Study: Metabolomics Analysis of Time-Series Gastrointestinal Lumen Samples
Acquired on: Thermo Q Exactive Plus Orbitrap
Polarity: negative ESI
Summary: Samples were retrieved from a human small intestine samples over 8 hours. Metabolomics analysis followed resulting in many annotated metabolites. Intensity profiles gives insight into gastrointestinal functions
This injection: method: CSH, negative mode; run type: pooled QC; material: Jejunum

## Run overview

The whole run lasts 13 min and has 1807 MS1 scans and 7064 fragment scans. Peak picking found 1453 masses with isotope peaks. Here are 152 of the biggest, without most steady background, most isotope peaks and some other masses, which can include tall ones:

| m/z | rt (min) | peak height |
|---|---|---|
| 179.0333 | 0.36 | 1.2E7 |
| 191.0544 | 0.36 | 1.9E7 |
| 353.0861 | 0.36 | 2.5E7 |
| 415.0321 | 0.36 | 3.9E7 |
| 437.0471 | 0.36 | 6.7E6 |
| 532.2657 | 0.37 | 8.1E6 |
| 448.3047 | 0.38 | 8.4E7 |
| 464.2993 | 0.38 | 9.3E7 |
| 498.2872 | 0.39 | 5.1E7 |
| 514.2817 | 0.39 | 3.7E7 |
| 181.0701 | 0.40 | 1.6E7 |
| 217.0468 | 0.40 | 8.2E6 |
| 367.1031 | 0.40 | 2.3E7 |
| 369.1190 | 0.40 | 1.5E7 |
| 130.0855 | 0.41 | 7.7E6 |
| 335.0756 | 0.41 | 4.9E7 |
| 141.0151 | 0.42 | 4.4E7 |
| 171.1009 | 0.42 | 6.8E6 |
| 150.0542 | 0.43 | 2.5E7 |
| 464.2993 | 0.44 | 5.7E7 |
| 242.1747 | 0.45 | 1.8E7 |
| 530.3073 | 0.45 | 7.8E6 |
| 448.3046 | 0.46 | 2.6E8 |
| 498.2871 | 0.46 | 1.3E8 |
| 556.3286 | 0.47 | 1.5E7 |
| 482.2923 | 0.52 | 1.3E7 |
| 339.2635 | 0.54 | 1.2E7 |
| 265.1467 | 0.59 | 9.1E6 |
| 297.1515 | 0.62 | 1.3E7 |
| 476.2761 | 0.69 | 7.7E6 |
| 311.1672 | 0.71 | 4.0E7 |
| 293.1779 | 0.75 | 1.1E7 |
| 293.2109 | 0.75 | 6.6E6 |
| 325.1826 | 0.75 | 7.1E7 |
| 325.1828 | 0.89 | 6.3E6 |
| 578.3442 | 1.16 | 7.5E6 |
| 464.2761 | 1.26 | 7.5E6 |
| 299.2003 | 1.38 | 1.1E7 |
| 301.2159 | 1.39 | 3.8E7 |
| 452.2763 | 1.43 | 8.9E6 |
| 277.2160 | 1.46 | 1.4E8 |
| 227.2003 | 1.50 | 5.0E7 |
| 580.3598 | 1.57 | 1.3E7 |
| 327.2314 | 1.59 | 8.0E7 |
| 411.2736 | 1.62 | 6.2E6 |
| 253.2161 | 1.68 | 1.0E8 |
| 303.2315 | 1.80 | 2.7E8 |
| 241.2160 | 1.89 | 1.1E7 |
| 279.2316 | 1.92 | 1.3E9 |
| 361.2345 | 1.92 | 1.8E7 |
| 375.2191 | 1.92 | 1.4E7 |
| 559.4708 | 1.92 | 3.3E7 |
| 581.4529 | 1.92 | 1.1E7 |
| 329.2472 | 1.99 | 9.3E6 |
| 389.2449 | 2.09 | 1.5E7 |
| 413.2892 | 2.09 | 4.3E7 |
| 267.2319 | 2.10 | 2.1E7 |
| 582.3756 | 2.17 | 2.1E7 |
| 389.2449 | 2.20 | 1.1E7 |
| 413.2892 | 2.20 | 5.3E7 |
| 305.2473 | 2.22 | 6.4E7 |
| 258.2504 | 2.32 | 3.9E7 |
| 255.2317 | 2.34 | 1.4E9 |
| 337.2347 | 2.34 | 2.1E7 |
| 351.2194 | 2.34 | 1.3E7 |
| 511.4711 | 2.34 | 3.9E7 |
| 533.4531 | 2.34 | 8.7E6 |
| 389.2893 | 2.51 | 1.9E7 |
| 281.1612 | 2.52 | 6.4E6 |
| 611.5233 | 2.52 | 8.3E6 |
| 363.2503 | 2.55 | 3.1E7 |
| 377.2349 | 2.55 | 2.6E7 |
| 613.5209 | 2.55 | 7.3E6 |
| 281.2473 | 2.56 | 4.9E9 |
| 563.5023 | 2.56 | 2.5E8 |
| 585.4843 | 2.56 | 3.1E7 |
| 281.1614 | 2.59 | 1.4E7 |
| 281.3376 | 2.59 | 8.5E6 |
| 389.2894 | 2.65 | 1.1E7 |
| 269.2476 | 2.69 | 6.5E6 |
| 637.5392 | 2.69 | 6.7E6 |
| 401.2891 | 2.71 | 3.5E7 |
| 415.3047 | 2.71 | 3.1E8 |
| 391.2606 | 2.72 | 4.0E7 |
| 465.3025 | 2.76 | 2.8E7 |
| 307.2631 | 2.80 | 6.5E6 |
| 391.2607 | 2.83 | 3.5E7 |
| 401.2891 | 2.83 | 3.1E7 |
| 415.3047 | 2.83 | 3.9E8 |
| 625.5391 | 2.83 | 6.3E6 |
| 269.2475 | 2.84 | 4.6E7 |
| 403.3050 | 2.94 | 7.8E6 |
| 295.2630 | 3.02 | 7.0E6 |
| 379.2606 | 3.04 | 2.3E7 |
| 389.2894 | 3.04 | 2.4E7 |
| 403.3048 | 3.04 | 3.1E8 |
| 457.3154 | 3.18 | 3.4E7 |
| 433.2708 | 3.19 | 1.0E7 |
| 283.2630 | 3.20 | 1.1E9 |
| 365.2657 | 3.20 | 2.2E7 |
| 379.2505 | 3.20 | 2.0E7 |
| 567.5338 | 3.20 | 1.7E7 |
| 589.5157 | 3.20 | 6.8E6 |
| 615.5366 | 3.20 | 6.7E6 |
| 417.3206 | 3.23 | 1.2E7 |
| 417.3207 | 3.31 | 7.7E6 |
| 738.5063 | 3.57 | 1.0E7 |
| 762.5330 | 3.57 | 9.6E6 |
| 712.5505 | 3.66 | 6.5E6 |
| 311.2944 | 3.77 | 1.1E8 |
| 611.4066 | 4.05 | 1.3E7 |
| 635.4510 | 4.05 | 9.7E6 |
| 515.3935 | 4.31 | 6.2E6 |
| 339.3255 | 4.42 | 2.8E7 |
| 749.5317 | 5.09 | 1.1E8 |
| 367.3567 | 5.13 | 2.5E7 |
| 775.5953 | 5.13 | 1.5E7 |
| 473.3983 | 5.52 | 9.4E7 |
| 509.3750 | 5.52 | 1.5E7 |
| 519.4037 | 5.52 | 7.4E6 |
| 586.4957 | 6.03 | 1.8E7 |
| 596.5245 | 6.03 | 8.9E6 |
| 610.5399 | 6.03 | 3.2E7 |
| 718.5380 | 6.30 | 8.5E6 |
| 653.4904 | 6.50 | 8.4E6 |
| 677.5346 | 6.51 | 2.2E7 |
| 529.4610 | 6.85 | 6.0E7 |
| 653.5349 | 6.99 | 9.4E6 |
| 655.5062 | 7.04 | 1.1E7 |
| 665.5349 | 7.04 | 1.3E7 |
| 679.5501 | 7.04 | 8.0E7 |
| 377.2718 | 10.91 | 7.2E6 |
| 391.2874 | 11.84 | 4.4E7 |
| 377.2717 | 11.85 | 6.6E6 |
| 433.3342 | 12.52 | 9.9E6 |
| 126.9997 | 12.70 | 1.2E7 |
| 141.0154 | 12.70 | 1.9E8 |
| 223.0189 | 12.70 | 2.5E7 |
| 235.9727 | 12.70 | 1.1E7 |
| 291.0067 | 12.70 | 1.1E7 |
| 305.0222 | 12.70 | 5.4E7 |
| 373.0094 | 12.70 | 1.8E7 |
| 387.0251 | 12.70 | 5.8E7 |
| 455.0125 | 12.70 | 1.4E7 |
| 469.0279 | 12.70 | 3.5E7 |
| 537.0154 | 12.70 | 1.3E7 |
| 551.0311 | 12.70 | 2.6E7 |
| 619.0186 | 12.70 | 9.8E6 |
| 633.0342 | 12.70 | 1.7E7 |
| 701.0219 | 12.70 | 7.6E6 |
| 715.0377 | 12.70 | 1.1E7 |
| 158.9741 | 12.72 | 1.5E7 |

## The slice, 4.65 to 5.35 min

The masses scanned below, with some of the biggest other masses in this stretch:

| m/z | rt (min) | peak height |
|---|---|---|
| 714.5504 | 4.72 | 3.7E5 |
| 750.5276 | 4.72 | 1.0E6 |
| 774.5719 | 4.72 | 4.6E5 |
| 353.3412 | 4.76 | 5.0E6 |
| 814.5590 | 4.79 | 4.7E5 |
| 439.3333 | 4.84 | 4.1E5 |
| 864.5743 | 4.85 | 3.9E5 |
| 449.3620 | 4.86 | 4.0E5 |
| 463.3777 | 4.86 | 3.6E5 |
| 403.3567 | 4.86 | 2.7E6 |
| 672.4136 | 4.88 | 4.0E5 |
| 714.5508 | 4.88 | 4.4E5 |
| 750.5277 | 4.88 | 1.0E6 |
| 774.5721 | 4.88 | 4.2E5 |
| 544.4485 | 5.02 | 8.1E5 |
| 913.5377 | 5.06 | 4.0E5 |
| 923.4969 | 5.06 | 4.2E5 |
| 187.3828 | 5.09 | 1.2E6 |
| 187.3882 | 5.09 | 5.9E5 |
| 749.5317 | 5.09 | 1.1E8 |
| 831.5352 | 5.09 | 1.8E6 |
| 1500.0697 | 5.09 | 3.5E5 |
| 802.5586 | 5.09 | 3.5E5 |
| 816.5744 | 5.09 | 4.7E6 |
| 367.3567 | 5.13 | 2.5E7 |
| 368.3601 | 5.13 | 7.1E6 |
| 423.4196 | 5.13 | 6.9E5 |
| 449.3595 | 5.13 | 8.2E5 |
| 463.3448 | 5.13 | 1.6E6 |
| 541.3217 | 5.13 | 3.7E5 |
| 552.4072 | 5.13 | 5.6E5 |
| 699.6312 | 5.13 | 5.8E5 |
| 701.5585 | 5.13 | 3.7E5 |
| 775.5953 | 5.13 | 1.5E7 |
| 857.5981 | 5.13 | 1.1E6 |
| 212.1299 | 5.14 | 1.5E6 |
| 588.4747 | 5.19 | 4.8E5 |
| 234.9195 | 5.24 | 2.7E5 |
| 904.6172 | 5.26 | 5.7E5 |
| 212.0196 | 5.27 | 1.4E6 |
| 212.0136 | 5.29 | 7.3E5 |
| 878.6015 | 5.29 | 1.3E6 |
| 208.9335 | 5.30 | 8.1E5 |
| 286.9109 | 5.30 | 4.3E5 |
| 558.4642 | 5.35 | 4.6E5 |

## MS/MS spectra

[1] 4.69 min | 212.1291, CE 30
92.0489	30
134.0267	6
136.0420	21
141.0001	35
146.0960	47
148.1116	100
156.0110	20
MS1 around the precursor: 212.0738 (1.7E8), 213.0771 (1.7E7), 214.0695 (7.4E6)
Mass differences fit CH2O2 + H2O to 148.1116. The spectrum may be mixed.

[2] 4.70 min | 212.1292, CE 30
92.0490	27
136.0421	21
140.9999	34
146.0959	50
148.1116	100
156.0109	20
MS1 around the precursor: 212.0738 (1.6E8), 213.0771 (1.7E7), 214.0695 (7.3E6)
Not annotated. The spectrum may be mixed.

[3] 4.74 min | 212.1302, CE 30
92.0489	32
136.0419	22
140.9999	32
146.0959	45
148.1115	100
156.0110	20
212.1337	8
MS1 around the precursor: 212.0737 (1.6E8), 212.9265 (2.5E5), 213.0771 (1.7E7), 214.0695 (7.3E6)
Unknown. The spectrum may be mixed.

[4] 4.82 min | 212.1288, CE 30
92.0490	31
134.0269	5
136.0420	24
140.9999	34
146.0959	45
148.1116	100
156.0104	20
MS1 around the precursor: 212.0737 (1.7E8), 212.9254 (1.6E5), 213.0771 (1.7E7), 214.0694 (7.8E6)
Mass differences fit CH2O2 + H2O to 148.1116. The spectrum may be mixed.

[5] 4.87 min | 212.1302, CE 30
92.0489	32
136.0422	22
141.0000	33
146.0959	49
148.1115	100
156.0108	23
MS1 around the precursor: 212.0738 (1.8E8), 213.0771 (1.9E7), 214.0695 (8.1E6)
No annotation. The spectrum may be mixed.

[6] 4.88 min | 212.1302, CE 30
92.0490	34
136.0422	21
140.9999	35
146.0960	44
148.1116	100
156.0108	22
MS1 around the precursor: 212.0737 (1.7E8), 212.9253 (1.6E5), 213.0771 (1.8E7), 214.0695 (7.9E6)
No confident match or formula. The spectrum may be mixed.

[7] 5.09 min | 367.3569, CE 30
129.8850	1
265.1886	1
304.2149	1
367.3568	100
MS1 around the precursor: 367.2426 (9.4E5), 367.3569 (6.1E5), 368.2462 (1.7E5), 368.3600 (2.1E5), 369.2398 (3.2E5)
Best ion formula, uncertain: C24H47O2-. The spectrum may be mixed.

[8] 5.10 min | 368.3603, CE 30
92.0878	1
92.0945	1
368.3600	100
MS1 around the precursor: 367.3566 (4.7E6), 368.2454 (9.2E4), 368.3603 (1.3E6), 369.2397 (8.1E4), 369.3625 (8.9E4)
Best ion formula, uncertain: C24H47O2-. The selected precursor is its M+1 isotope peak.

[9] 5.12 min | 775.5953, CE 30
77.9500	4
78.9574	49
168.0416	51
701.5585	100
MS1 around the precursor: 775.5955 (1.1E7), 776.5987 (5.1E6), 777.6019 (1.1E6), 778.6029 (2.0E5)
Likely formula C40H81N2O6P ([M+CH3COO]-, ion C42H84N2O8P-). Estimated probability 1.00. Class: Sphingolipids.
Annotated peaks:
168.0416 C4H11NO4P-
701.5585 C39H78N2O6P- (loss of C3H6O2)

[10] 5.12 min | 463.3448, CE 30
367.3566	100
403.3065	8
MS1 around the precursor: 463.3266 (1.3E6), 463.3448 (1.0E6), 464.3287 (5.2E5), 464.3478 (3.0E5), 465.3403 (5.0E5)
Tentative formulas, best first: C25H51O5S- 0.15. The spectrum may be mixed.

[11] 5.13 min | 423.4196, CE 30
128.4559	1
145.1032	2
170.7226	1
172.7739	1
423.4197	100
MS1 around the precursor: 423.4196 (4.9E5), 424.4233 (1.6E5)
Ion formula C28H55O2-; adduct and structure open. A better scan would help confirm this.

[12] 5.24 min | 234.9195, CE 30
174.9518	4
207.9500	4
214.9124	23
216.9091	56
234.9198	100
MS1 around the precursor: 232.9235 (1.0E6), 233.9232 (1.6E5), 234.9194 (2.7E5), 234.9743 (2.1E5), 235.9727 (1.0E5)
Likely inorganic or metal-containing ion. A better scan would help confirm this. Estimated probability 0.78.

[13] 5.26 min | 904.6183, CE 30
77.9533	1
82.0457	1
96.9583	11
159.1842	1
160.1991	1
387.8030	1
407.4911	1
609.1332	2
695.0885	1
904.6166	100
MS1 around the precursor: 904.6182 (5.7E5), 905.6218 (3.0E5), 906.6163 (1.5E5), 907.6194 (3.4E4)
Best ion formula, uncertain: C48H90NO12S-.

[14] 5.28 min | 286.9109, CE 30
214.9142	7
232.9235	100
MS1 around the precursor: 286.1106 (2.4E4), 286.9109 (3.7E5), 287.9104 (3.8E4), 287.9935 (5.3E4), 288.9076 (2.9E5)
Likely inorganic or metal-containing ion. A better scan would help confirm this. Estimated probability 0.78.

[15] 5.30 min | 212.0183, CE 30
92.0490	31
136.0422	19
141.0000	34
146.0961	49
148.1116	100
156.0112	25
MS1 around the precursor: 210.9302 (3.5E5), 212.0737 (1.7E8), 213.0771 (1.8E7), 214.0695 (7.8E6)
No confident match or formula. The spectrum may be mixed.

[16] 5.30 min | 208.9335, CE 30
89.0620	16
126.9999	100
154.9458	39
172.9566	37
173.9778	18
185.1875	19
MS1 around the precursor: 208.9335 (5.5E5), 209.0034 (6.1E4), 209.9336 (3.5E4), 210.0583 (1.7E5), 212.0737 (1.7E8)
Likely inorganic or metal-containing ion. A better scan would help confirm this. Estimated probability 0.78.

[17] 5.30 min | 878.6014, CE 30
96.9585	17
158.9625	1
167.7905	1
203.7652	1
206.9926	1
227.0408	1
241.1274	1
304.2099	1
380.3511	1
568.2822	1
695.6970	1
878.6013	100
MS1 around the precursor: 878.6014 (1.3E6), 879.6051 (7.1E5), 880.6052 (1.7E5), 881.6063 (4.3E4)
Best ion formula, uncertain: C46H88NO12S-.

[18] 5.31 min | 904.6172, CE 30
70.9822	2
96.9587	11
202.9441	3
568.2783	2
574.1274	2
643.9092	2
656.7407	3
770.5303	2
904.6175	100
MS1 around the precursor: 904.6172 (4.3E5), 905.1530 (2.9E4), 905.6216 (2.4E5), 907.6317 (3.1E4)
Likely the lipid SHexCer 42:2;O3 (C48H91NO12S, [M-H]-). Estimated probability 0.72.
Annotated peaks:
96.9587 HO4S-
568.2783 C25H46NO11S-
770.5303 C43H78O9S-•
904.6175 C48H90NO12S- precursor

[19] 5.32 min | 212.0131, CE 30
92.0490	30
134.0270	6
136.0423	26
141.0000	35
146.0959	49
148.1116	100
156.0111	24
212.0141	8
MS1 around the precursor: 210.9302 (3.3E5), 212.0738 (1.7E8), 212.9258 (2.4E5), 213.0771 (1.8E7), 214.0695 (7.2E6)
Not annotated. The spectrum may be mixed.

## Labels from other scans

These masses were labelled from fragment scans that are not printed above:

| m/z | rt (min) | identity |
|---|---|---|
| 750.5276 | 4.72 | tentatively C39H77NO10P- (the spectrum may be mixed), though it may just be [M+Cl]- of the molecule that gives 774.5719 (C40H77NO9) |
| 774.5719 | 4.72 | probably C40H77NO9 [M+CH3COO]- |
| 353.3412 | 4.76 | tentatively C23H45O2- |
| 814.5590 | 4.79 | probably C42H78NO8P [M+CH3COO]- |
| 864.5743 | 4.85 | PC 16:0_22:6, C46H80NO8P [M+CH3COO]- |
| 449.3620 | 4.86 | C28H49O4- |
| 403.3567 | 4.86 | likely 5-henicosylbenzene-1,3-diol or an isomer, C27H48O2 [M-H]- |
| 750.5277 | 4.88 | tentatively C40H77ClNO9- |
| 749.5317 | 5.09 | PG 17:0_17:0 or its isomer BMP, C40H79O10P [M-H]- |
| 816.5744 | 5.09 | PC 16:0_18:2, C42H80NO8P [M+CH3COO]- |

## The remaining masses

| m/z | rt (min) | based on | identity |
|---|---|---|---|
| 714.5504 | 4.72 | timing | probably [M-H]- of the molecule that gives 774.5719 (C40H77NO9) |
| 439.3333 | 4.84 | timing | probably [M+Cl]- of the molecule that gives 403.3567 (likely 5-henicosylbenzene-1,3-diol or an isomer) |
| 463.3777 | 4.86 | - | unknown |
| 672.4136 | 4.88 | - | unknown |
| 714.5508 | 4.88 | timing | probably [M-H]- of the molecule that gives 750.5277 (tentatively C40H77NO9) |
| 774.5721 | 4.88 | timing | probably [M+CH3COO]- of the molecule that gives 750.5277 (tentatively C40H77NO9) |
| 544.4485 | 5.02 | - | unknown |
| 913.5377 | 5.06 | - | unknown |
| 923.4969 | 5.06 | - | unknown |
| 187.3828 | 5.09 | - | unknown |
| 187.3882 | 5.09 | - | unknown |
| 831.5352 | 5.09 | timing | probably [M-H+CH3COONa]- of the molecule that gives 749.5317 (PG 17:0_17:0 or its isomer BMP) |
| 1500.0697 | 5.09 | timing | probably [2M-H]- of the molecule that gives 749.5317 (PG 17:0_17:0 or its isomer BMP) |
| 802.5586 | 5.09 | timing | probably [M+HCOO]- of the molecule that gives 816.5744 (PC 16:0_18:2) |
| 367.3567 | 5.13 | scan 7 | tentatively C24H47O2- (the spectrum may be mixed) |
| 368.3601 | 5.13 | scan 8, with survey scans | probably an isotope peak of 367.3567 |
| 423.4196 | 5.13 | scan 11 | probably C28H55O2- |
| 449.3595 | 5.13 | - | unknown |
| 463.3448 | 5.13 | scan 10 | unknown |
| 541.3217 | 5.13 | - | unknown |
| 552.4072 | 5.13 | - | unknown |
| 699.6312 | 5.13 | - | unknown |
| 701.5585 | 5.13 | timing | probably an in-source fragment of the molecule that gives 775.5953 (C40H81N2O6P) |
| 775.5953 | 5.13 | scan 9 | probably C40H81N2O6P [M+CH3COO]- |
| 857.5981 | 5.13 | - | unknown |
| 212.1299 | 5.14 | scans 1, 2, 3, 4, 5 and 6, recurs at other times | unknown (perhaps background, or a peak's tail) |
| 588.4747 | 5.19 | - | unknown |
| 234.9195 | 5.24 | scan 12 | probably an inorganic or metal-containing ion |
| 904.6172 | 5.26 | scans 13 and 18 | likely SHexCer 42:2;O3, C48H91NO12S [M-H]- |
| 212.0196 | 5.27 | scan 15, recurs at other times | unknown (perhaps background, or a peak's tail) |
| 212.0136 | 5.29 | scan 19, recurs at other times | unknown (perhaps background, or a peak's tail) |
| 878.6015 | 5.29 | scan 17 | tentatively C46H88NO12S- |
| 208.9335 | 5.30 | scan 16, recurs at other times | probably an inorganic or metal-containing ion (perhaps background, or a peak's tail) |
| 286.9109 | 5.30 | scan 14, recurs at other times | probably an inorganic or metal-containing ion (perhaps background, or a peak's tail) |
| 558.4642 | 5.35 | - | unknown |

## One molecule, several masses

- At 4.72 min, 2 masses probably come from one molecule, C40H77NO9: 774.5719 [M+CH3COO]- and 714.5504 [M-H]-.
- At 4.86 min, 2 masses probably come from one molecule, likely 5-henicosylbenzene-1,3-diol or an isomer (C27H48O2): 403.3567 [M-H]- and 439.3333 [M+Cl]-.
- At 4.88 min, 3 masses probably come from one molecule, C40H77NO9: 750.5277 [M+Cl]-, 714.5508 [M-H]- and 774.5721 [M+CH3COO]-.
- At 5.09 min, 3 masses probably come from one molecule, PG 17:0_17:0 or its isomer BMP (C40H79O10P): 749.5317 [M-H]-, 831.5352 [M-H+CH3COONa]- and 1500.0697 [2M-H]-.
- At 5.09 min, 2 masses probably come from one molecule, PC 16:0_18:2 (C42H80NO8P): 816.5744 [M+CH3COO]- and 802.5586 [M+HCOO]-.
- At 5.13 min, 2 masses probably come from one molecule, C40H81N2O6P: 775.5953 [M+CH3COO]- and 701.5585 fragment.